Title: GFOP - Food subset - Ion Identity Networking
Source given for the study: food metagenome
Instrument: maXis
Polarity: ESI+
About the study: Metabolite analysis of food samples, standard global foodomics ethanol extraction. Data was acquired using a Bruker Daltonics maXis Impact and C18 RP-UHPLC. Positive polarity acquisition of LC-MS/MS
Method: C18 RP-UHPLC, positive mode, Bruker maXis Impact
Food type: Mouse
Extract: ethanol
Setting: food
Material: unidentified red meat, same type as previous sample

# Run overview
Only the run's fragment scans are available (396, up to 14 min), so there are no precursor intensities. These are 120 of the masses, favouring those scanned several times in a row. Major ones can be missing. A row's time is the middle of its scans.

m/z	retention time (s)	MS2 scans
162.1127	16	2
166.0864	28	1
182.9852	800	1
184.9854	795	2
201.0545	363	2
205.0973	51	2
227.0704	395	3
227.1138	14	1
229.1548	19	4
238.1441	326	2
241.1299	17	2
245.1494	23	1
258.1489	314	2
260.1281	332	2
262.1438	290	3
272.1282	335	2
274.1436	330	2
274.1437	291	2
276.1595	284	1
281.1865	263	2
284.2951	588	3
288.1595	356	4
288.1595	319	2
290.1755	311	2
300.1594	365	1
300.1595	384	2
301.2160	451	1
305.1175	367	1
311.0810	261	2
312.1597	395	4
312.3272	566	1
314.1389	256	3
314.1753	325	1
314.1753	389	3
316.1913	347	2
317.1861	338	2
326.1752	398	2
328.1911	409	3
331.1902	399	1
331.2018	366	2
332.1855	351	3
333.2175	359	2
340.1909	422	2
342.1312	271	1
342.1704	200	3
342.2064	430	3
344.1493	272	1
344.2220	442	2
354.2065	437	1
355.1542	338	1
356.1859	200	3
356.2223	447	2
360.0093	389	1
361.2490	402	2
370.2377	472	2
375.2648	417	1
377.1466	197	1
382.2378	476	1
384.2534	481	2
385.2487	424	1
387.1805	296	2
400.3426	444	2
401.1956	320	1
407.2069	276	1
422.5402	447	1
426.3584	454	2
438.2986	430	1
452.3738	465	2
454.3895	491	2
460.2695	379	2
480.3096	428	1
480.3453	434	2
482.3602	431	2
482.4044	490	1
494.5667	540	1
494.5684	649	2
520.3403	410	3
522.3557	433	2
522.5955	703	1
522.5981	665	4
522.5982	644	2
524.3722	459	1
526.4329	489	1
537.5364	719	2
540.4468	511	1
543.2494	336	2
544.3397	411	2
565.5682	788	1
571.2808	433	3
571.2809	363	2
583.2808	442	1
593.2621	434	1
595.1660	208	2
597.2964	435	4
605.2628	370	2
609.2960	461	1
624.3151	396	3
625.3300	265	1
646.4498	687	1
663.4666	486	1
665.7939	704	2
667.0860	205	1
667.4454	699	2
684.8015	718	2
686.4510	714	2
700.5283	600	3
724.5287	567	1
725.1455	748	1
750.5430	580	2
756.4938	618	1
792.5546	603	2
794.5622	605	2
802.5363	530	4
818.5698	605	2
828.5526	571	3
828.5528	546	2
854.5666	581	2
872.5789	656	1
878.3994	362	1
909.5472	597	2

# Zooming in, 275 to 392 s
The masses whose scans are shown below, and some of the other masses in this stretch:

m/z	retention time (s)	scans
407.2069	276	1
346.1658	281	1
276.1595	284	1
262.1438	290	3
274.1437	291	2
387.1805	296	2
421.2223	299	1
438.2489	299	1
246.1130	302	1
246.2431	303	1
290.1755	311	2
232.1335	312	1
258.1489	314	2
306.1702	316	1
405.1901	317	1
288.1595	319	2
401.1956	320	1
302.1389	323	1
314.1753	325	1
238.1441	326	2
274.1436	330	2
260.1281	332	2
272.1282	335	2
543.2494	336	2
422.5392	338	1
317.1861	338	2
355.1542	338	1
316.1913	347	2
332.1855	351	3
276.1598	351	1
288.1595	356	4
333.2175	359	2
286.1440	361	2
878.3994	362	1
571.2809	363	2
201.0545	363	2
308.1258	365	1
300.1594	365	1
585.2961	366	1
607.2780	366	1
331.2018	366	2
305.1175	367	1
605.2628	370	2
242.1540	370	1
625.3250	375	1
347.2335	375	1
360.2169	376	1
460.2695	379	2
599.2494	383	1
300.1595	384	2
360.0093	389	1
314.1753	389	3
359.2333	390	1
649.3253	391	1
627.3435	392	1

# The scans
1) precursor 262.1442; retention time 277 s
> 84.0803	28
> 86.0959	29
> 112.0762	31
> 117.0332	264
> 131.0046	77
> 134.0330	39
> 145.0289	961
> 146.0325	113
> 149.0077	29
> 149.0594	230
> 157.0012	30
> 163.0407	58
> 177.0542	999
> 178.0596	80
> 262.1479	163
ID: Ion formula C15H20NO3+; adduct and structure open. Class: Cinnamic acids and derivatives.
Peak assignments: 117.0332: C8H5O+; 145.0289: C9H5O2+; 149.0594: C9H9O2+; 177.0542: C10H9O3+

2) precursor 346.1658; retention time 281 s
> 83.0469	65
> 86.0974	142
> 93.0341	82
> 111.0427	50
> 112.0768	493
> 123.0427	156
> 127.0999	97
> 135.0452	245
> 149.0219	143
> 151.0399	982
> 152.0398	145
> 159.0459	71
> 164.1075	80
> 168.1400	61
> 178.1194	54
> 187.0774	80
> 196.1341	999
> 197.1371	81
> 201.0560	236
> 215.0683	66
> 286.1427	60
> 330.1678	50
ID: Low-mass fragments fit 164.1075 C10H14NO+, 93.0341 C6H5O+. No formula scored well. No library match.

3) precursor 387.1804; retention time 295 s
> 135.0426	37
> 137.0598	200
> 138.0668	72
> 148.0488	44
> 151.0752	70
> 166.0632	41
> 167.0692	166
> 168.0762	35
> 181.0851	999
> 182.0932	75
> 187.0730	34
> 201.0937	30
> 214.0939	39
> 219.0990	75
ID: Likely formula C22H26O6 ([M+H]+, ion C22H27O6+).
Peak assignments: 137.0598: C8H9O2+; 151.0752: C9H11O2+; 181.0851: C10H13O3+

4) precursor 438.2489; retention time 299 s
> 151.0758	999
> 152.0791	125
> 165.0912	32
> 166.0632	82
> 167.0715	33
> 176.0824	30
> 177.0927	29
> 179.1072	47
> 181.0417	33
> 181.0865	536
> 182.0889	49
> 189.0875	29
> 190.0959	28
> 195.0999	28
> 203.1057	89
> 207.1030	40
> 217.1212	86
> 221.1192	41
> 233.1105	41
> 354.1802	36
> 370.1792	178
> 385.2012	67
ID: [M+NH4]+ of C23H32O7; best candidate, uncertain: COc1ccc(CC(CO)C(CO)Cc2cc(OC)c(OC)c(OC)c2)cc1OC.
Peak assignments: 151.0758: C9H11O2+; 179.1072: C11H15O2+; 181.0865: C10H13O3+; 385.2012: C23H29O5+
Ranked candidates for C23H32O7 [M+NH4]+: COc1ccc(CC(CO)C(CO)Cc2cc(OC)c(OC)c(OC)c2)cc1OC: 0.67; other: 0.33

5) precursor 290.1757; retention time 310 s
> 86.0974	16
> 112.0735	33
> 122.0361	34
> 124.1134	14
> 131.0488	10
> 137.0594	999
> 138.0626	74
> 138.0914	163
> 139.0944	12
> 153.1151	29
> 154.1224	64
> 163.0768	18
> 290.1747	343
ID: Ion formula C17H24NO3+; adduct and structure open. Class: Phenols.
Peak assignments: 137.0594: C8H9O2+; 138.0914: C8H12NO+; 154.1224: C9H16NO+; 290.1747: C17H24NO3+ (precursor)

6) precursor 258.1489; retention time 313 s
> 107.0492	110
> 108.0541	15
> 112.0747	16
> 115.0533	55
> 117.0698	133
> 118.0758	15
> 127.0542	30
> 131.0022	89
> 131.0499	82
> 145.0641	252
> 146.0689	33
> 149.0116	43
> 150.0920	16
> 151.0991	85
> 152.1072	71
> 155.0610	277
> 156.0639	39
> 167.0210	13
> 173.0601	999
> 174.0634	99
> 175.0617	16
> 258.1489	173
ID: Ion formula C16H20NO2+; adduct and structure open.
Peak assignments: 107.0492: C7H7O+; 115.0533: C9H7+; 117.0698: C9H9+; 131.0499: C9H7O+; 145.0641: C10H9O+; 152.1072: C9H14NO+; 173.0601: C11H9O2+; 258.1489: C16H20NO2+ (precursor)

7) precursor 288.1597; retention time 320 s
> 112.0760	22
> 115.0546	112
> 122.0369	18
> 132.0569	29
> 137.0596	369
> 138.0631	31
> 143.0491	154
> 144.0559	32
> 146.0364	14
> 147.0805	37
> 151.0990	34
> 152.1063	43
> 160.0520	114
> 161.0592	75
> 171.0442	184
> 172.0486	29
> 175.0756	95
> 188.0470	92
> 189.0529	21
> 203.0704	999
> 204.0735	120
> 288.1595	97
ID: Ion formula C17H22NO3+; adduct and structure open. Class: Phenols.
Peak assignments: 115.0546: C9H7+; 137.0596: C8H9O2+; 143.0491: C10H7O+; 152.1063: C9H14NO+; 160.0520: C10H8O2+•; 161.0592: C10H9O2+; 171.0442: C11H7O2+; 175.0756: C11H11O2+; 203.0704: C12H11O3+; 288.1595: C17H22NO3+ (precursor)

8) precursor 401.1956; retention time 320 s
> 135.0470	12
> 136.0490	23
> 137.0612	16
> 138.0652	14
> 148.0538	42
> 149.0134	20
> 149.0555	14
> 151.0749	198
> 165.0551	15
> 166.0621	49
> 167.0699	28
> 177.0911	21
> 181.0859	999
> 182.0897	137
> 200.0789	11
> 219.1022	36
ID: Likely formula C23H28O6 ([M+H]+, ion C23H29O6+).
Peak assignments: 151.0749: C9H11O2+; 181.0859: C10H13O3+

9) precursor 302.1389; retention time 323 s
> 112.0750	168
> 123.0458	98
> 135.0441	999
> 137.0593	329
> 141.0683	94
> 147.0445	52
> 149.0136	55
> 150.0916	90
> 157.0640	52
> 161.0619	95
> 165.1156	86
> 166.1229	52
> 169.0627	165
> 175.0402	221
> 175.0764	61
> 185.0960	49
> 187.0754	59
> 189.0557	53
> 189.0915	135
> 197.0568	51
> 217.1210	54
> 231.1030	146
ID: Likely formula C17H19NO4 ([M+H]+, ion C17H20NO4+).
Peak assignments: 112.0750: C6H10NO+; 135.0441: C8H7O2+; 137.0593: C8H9O2+; 147.0445: C9H7O2+; 150.0916: C9H12NO+; 157.0640: C11H9O+; 166.1229: C10H16NO+; 185.0960: C13H13O+; 187.0754: C12H11O2+; 189.0915: C12H13O2+

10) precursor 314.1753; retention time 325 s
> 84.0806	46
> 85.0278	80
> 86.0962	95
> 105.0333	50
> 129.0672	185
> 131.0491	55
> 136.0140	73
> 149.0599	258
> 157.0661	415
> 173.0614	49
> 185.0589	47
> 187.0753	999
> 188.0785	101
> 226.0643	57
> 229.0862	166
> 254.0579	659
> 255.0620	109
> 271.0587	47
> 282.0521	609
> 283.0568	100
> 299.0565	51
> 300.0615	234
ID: Ion formula C19H24NO3+; adduct and structure open. Much of the strong signal is not assigned to this ion.

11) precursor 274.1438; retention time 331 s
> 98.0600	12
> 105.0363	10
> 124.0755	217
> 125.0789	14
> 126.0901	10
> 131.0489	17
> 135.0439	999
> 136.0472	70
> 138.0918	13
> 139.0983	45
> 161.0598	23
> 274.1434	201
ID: [M+H]+ of C16H19NO3, probably Piperamide-C5:1, O=C(C=CCCc1ccc2c(c1)OCO2)N1CCCC1. Class: Benzodioxoles.
Peak assignments: 124.0755: C7H10NO+ (*C=CC(=O)N1CCCC1); 135.0439: C8H7O2+ methylenedioxybenzyl or methoxybenzoyl; 274.1434: C16H20NO3+ (precursor)
Ranked candidates for C16H19NO3 [M+H]+: Piperamide-C5:1, O=C(C=CCCc1ccc2c(c1)OCO2)N1CCCC1: 0.71; other: 0.29

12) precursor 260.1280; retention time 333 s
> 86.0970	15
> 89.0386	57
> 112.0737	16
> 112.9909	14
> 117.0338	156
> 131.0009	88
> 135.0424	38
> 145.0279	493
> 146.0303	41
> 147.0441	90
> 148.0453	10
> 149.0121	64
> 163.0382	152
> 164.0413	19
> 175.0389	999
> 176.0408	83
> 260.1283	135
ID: [M+H]+, C15H17NO3, O=C(C=Cc1ccc2c(c1)OCO2)N1CCCCC1, Ilepcimide [level 2]. Class: Phenylpropanoids and polyketides / Cinnamic acids and derivatives.
Peak assignments: 86.0970: C5H12N+ (*N1CCCCC1); 89.0386: C7H5+; 117.0338: C8H5O+; 145.0279: C9H5O2+; 147.0441: C9H7O2+ coumaroyl acylium; 163.0382: C9H7O3+ caffeoyl acylium; 175.0389: C10H7O3+ (*C(=O)C=Cc1ccc2c(c1)OCO2); 260.1283: C15H18NO3+ (precursor)

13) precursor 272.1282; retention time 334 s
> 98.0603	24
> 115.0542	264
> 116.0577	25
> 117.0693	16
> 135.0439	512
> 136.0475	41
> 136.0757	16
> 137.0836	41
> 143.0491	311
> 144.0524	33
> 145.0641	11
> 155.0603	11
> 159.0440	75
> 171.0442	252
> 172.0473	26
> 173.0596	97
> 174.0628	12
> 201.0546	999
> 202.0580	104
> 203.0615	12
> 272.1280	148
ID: [M+H]+, C16H17NO3, c1cc2c(cc1C=CC=CC(=O)N1CCCC1)OCO2, Piperyline [level 2]. (Organoheterocyclic compounds > Benzodioxoles).
Peak assignments: 98.0603: C5H8NO+ (*C(=O)N1CCCC1); 115.0542: C9H7+; 117.0693: C9H9+; 135.0439: C8H7O2+; 136.0757: C8H10NO+; 143.0491: C10H7O+; 145.0641: C10H9O+; 159.0440: C10H7O2+; 171.0442: C11H7O2+; 173.0596: C11H9O2+ (*C=CC=Cc1ccc2c(c1)OCO2); 201.0546: C12H9O3+ (*C(=O)C=CC=Cc1ccc2c(c1)OCO2); 272.1280: C16H18NO3+ (precursor)

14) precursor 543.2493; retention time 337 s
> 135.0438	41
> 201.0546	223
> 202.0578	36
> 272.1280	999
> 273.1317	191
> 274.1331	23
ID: Elutes with scan 13, and together they fit one molecule, C16H17NO3, as [M+H]+ there and [2M+H]+ here. That would make the ion C32H35N2O6+.
Peak assignments: 135.0438: C8H7O2+; 201.0546: C12H9O3+; 272.1280: C16H18NO3+

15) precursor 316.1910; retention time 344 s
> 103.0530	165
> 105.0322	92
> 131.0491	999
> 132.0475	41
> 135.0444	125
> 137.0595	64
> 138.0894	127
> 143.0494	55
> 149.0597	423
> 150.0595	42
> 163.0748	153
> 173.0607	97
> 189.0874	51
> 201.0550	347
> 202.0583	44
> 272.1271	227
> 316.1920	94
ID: Ion formula C19H26NO3+; adduct and structure open.
Peak assignments: 131.0491: C9H7O+; 135.0444: C8H7O2+; 137.0595: C8H9O2+; 143.0494: C10H7O+; 149.0597: C9H9O2+; 163.0748: C10H11O2+; 173.0607: C11H9O2+; 201.0550: C12H9O3+; 272.1271: C16H18NO3+; 316.1920: C19H26NO3+ (precursor)

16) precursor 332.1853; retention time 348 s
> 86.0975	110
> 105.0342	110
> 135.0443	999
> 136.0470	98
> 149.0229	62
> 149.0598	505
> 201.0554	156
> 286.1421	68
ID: Ion formula C19H26NO4+; adduct and structure open. Class: Benzodioxoles.
Peak assignments: 105.0342: C7H5O+; 135.0443: C8H7O2+; 149.0229: C8H5O3+; 149.0598: C9H9O2+; 201.0554: C12H9O3+

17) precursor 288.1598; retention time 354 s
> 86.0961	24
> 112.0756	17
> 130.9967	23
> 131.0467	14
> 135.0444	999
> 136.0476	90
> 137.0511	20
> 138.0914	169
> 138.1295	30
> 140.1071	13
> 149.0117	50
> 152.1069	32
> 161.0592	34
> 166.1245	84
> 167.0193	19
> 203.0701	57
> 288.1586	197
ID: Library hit: Piperanine; C17H21NO3; [M+H]+; O1COc2cc(CCC=CC(=O)N3CCCCC3)ccc21. Regioisomers cannot be ruled out by MS2. Compound class: Organoheterocyclic compounds / Benzodioxoles.
Peak assignments: 135.0444: C8H7O2+ methylenedioxybenzyl or methoxybenzoyl; 138.0914: C8H12NO+ (*C=CC(=O)N1CCCCC1); 140.1071: C8H14NO+ (*C=CC(=O)N1CCCCC1); 152.1069: C9H14NO+ (*CC=CC(=O)N1CCCCC1); 161.0592: C10H9O2+; 288.1586: C17H22NO3+ (precursor)

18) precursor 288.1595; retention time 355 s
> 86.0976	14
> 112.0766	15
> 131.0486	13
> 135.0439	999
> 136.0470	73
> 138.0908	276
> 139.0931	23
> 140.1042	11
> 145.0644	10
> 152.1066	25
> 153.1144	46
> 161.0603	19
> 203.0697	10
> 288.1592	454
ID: Piperanine, C17H21NO3, [M+H]+, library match (level 2). SMILES O=C(C=CCCc1ccc2c(c1)OCO2)N1CCCCC1.
Peak assignments: 131.0486: C9H7O+; 135.0439: C8H7O2+ methylenedioxybenzyl or methoxybenzoyl; 138.0908: C8H12NO+ (*C=CC(=O)N1CCCCC1); 152.1066: C9H14NO+ (*CC=CC(=O)N1CCCCC1); 161.0603: C10H9O2+; 288.1592: C17H22NO3+ (precursor)

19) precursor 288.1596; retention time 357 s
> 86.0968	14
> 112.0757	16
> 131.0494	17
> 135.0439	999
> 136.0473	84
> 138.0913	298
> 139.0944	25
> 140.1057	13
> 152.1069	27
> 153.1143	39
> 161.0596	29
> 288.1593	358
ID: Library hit: Piperanine; C17H21NO3; [M+H]+; O=C(C=CCCc1ccc2c(c1)OCO2)N1CCCCC1.
Peak assignments: 131.0494: C9H7O+; 135.0439: C8H7O2+ methylenedioxybenzyl or methoxybenzoyl; 138.0913: C8H12NO+ (*C=CC(=O)N1CCCCC1); 152.1069: C9H14NO+ (*CC=CC(=O)N1CCCCC1); 161.0596: C10H9O2+; 288.1593: C17H22NO3+ (precursor)

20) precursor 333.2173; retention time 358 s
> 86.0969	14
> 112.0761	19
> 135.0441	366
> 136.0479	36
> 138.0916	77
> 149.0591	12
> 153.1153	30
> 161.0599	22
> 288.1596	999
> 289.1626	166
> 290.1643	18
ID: Ion formula probably C19H29N2O3+.
Peak assignments: 135.0441: C8H7O2+; 138.0916: C8H12NO+; 288.1596: C17H22NO3+

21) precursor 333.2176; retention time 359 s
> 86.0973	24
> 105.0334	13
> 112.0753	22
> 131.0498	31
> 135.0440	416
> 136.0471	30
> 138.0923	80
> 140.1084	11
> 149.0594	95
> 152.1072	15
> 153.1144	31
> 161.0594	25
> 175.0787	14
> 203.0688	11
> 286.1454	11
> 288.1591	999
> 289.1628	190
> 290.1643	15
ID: Ion formula probably C19H29N2O3+.
Peak assignments: 135.0440: C8H7O2+; 138.0923: C8H12NO+; 149.0594: C9H9O2+; 288.1591: C17H22NO3+

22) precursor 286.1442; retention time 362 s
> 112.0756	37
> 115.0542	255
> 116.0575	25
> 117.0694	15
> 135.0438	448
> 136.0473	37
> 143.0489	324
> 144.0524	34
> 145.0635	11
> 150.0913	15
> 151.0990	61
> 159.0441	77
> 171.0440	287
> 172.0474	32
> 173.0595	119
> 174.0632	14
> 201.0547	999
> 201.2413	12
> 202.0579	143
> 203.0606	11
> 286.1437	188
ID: Piperine, C17H19NO3, [M+H]+, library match (level 2). SMILES O=C(C=CC=Cc1ccc2c(c1)OCO2)N1CCCCC1.
Peak assignments: 112.0756: C6H10NO+ (*C(=O)N1CCCCC1); 115.0542: C9H7+; 117.0694: C9H9+; 135.0438: C8H7O2+; 143.0489: C10H7O+; 150.0913: C9H12NO+; 159.0441: C10H7O2+; 171.0440: C11H7O2+; 173.0595: C11H9O2+ (*C=CC=Cc1ccc2c(c1)OCO2); 201.0547: C12H9O3+ (*C(=O)C=CC=Cc1ccc2c(c1)OCO2); 286.1437: C17H20NO3+ (precursor)

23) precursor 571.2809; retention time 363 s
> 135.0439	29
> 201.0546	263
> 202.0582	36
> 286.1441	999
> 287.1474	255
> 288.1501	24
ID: Ion formula C34H39N2O6+; adduct and structure open. Class: Benzodioxoles.
Peak assignments: 201.0546: C12H9O3+; 286.1441: C17H20NO3+

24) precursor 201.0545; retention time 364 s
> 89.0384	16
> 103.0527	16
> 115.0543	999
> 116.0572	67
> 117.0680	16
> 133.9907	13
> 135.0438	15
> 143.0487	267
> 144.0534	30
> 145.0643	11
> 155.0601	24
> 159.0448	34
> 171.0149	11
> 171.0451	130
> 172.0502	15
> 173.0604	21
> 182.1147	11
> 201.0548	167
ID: Ion formula C12H9O3+; adduct and structure open. Class: Benzodioxoles.
Peak assignments: 115.0543: C9H7+; 143.0487: C10H7O+; 201.0548: C12H9O3+ (precursor)

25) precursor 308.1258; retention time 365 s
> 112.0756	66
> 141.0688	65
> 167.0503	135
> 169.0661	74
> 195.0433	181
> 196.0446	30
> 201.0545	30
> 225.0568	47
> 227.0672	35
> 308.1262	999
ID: Ion formula C17H19NNaO3+; adduct and structure open. This ion alone may not settle the call.

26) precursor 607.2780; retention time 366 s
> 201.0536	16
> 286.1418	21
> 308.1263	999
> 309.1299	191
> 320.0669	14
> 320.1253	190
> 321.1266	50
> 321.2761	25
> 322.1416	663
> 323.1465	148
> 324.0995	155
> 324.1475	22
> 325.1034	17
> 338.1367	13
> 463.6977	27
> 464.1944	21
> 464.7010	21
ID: Likely formula C35H40N2O6 ([M+Na]+, ion C35H40N2NaO6+). Class: Benzodioxoles. This ion alone may not settle the call.
Peak assignments: 308.1263: C17H19NNaO3+; 320.1253: C18H19NNaO3+; 322.1416: C18H21NNaO3+; 324.0995: C20H15NNaO2+

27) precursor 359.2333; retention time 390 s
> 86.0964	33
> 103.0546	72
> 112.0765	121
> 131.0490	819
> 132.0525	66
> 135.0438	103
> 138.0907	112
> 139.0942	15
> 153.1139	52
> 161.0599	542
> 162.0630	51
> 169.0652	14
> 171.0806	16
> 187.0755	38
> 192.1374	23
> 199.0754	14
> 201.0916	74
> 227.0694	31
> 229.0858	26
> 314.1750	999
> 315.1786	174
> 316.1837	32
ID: Neutral losses: C2H7N to 314.1750. Formula candidates: C21H31N2O3+ 0.65. Top candidate: [M+H]+ of C21H30N2O3. If C21H31N2O3+: fragment formulas: 314.1750 C19H24NO3+, 201.0916 C13H13O2+, 161.0599 C10H9O2+, 138.0907 C8H12NO+, 135.0438 C8H7O2+, 131.0490 C9H7O+, 112.0765 C6H10NO+, 103.0546 C8H7+. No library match.

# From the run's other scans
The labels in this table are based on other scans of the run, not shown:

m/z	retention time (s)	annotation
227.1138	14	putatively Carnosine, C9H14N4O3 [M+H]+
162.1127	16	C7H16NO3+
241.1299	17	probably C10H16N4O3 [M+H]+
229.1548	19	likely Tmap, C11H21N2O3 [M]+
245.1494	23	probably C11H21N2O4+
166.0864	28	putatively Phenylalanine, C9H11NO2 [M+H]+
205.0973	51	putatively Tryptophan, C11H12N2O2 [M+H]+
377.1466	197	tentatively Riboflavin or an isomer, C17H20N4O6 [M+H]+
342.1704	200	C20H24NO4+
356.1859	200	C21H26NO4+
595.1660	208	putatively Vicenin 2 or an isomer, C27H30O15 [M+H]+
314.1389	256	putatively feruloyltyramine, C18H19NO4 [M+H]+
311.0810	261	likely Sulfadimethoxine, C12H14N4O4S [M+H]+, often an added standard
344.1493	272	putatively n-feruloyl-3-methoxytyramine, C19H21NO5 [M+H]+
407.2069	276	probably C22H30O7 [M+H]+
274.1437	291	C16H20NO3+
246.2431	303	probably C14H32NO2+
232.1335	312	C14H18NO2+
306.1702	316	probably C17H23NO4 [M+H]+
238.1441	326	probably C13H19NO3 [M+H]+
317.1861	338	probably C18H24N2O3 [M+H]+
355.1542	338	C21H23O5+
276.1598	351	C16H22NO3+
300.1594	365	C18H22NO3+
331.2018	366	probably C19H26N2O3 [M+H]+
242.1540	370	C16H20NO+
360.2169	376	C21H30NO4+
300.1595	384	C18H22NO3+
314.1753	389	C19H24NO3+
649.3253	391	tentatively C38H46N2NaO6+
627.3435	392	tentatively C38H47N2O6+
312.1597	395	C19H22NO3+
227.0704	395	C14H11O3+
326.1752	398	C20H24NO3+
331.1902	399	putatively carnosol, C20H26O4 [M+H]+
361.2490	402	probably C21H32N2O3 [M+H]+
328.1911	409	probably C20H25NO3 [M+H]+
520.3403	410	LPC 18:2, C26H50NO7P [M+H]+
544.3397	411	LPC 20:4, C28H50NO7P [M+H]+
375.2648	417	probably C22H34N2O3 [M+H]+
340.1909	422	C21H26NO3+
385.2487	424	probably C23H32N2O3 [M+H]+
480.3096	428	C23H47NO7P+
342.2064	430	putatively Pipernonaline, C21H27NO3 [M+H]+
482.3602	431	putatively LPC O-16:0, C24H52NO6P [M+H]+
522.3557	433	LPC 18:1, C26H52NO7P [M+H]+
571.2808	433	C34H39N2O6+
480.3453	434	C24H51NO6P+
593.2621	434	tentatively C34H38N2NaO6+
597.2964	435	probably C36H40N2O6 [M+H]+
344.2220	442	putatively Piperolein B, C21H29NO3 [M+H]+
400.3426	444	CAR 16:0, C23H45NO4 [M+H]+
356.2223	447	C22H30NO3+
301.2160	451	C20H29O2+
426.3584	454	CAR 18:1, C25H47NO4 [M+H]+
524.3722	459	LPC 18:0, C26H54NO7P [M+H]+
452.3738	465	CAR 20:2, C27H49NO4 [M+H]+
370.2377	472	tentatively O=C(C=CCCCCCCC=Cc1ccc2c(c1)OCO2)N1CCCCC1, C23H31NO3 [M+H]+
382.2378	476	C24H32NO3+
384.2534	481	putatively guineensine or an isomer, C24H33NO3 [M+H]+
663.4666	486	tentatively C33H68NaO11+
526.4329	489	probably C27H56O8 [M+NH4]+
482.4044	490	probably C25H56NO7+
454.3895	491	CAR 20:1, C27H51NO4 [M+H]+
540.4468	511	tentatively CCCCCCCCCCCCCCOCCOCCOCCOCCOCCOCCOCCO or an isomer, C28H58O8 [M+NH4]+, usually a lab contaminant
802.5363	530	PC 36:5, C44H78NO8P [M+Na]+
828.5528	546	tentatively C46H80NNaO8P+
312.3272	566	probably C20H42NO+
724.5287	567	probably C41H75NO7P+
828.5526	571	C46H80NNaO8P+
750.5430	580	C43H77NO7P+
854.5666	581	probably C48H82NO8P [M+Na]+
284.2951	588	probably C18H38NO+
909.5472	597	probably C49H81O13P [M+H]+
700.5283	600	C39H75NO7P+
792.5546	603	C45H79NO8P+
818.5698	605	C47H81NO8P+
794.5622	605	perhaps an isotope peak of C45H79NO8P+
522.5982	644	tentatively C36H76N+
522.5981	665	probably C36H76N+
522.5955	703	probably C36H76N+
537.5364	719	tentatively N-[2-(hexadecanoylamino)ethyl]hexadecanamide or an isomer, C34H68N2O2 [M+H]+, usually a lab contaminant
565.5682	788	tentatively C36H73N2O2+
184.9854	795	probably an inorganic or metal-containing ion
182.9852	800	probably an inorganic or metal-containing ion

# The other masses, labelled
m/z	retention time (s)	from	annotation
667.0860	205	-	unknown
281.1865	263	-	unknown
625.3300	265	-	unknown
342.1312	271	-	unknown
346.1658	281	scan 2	unknown
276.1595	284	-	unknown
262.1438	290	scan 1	C15H20NO3+
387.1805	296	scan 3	probably C22H26O6 [M+H]+
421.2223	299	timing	probably [M+H]+ of the molecule that gives 438.2489 (C23H32O7)
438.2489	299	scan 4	tentatively COc1ccc(CC(CO)C(CO)Cc2cc(OC)c(OC)c(OC)c2)cc1OC, C23H32O7 [M+NH4]+
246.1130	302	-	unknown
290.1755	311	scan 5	C17H24NO3+
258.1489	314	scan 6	C16H20NO2+
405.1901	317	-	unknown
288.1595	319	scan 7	C17H22NO3+
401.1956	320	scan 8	probably C23H28O6 [M+H]+
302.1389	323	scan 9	probably C17H19NO4 [M+H]+
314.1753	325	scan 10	probably C19H24NO3+ (the spectrum may be mixed)
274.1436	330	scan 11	likely Piperamide-C5:1, C16H19NO3 [M+H]+
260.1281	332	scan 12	putatively Ilepcimide, C15H17NO3 [M+H]+
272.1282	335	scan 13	putatively Piperyline, C16H17NO3 [M+H]+
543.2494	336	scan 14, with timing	probably [2M+H]+ of the molecule that gives 272.1282 (putatively Piperyline)
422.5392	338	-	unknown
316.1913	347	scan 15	C19H26NO3+
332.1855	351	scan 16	C19H26NO4+
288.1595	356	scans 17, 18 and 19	putatively Piperanine, C17H21NO3 [M+H]+
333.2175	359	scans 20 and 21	tentatively C19H29N2O3+
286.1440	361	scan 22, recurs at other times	putatively Piperine, C17H19NO3 [M+H]+ (perhaps background, or a peak's tail)
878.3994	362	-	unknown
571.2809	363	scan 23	C34H39N2O6+
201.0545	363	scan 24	C12H9O3+
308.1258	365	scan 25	probably C17H19NNaO3+
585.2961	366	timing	probably [M+H]+ of the molecule that gives 607.2780 (C35H40N2O6)
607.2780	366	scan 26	probably C35H40N2O6 [M+Na]+
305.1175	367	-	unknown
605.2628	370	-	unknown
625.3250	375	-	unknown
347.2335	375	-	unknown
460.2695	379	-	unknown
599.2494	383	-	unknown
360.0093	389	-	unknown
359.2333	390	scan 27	unknown
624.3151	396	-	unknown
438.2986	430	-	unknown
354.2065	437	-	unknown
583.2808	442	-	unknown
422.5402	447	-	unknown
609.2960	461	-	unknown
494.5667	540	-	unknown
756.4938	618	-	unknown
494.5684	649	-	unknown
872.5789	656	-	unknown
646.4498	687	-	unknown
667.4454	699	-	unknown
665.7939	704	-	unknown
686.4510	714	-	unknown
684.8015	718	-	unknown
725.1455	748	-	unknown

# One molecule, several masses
- At 299 s, 2 masses probably come from one molecule, tentatively COc1ccc(CC(CO)C(CO)Cc2cc(OC)c(OC)c(OC)c2)cc1OC (C23H32O7): 438.2489 [M+NH4]+ and 421.2223 [M+H]+.
- At 335 s, 2 masses probably come from one molecule, putatively Piperyline (C16H17NO3): 272.1282 [M+H]+ and 543.2494 [2M+H]+.
- At 366 s, 2 masses probably come from one molecule, C35H40N2O6: 607.2780 [M+Na]+ and 585.2961 [M+H]+.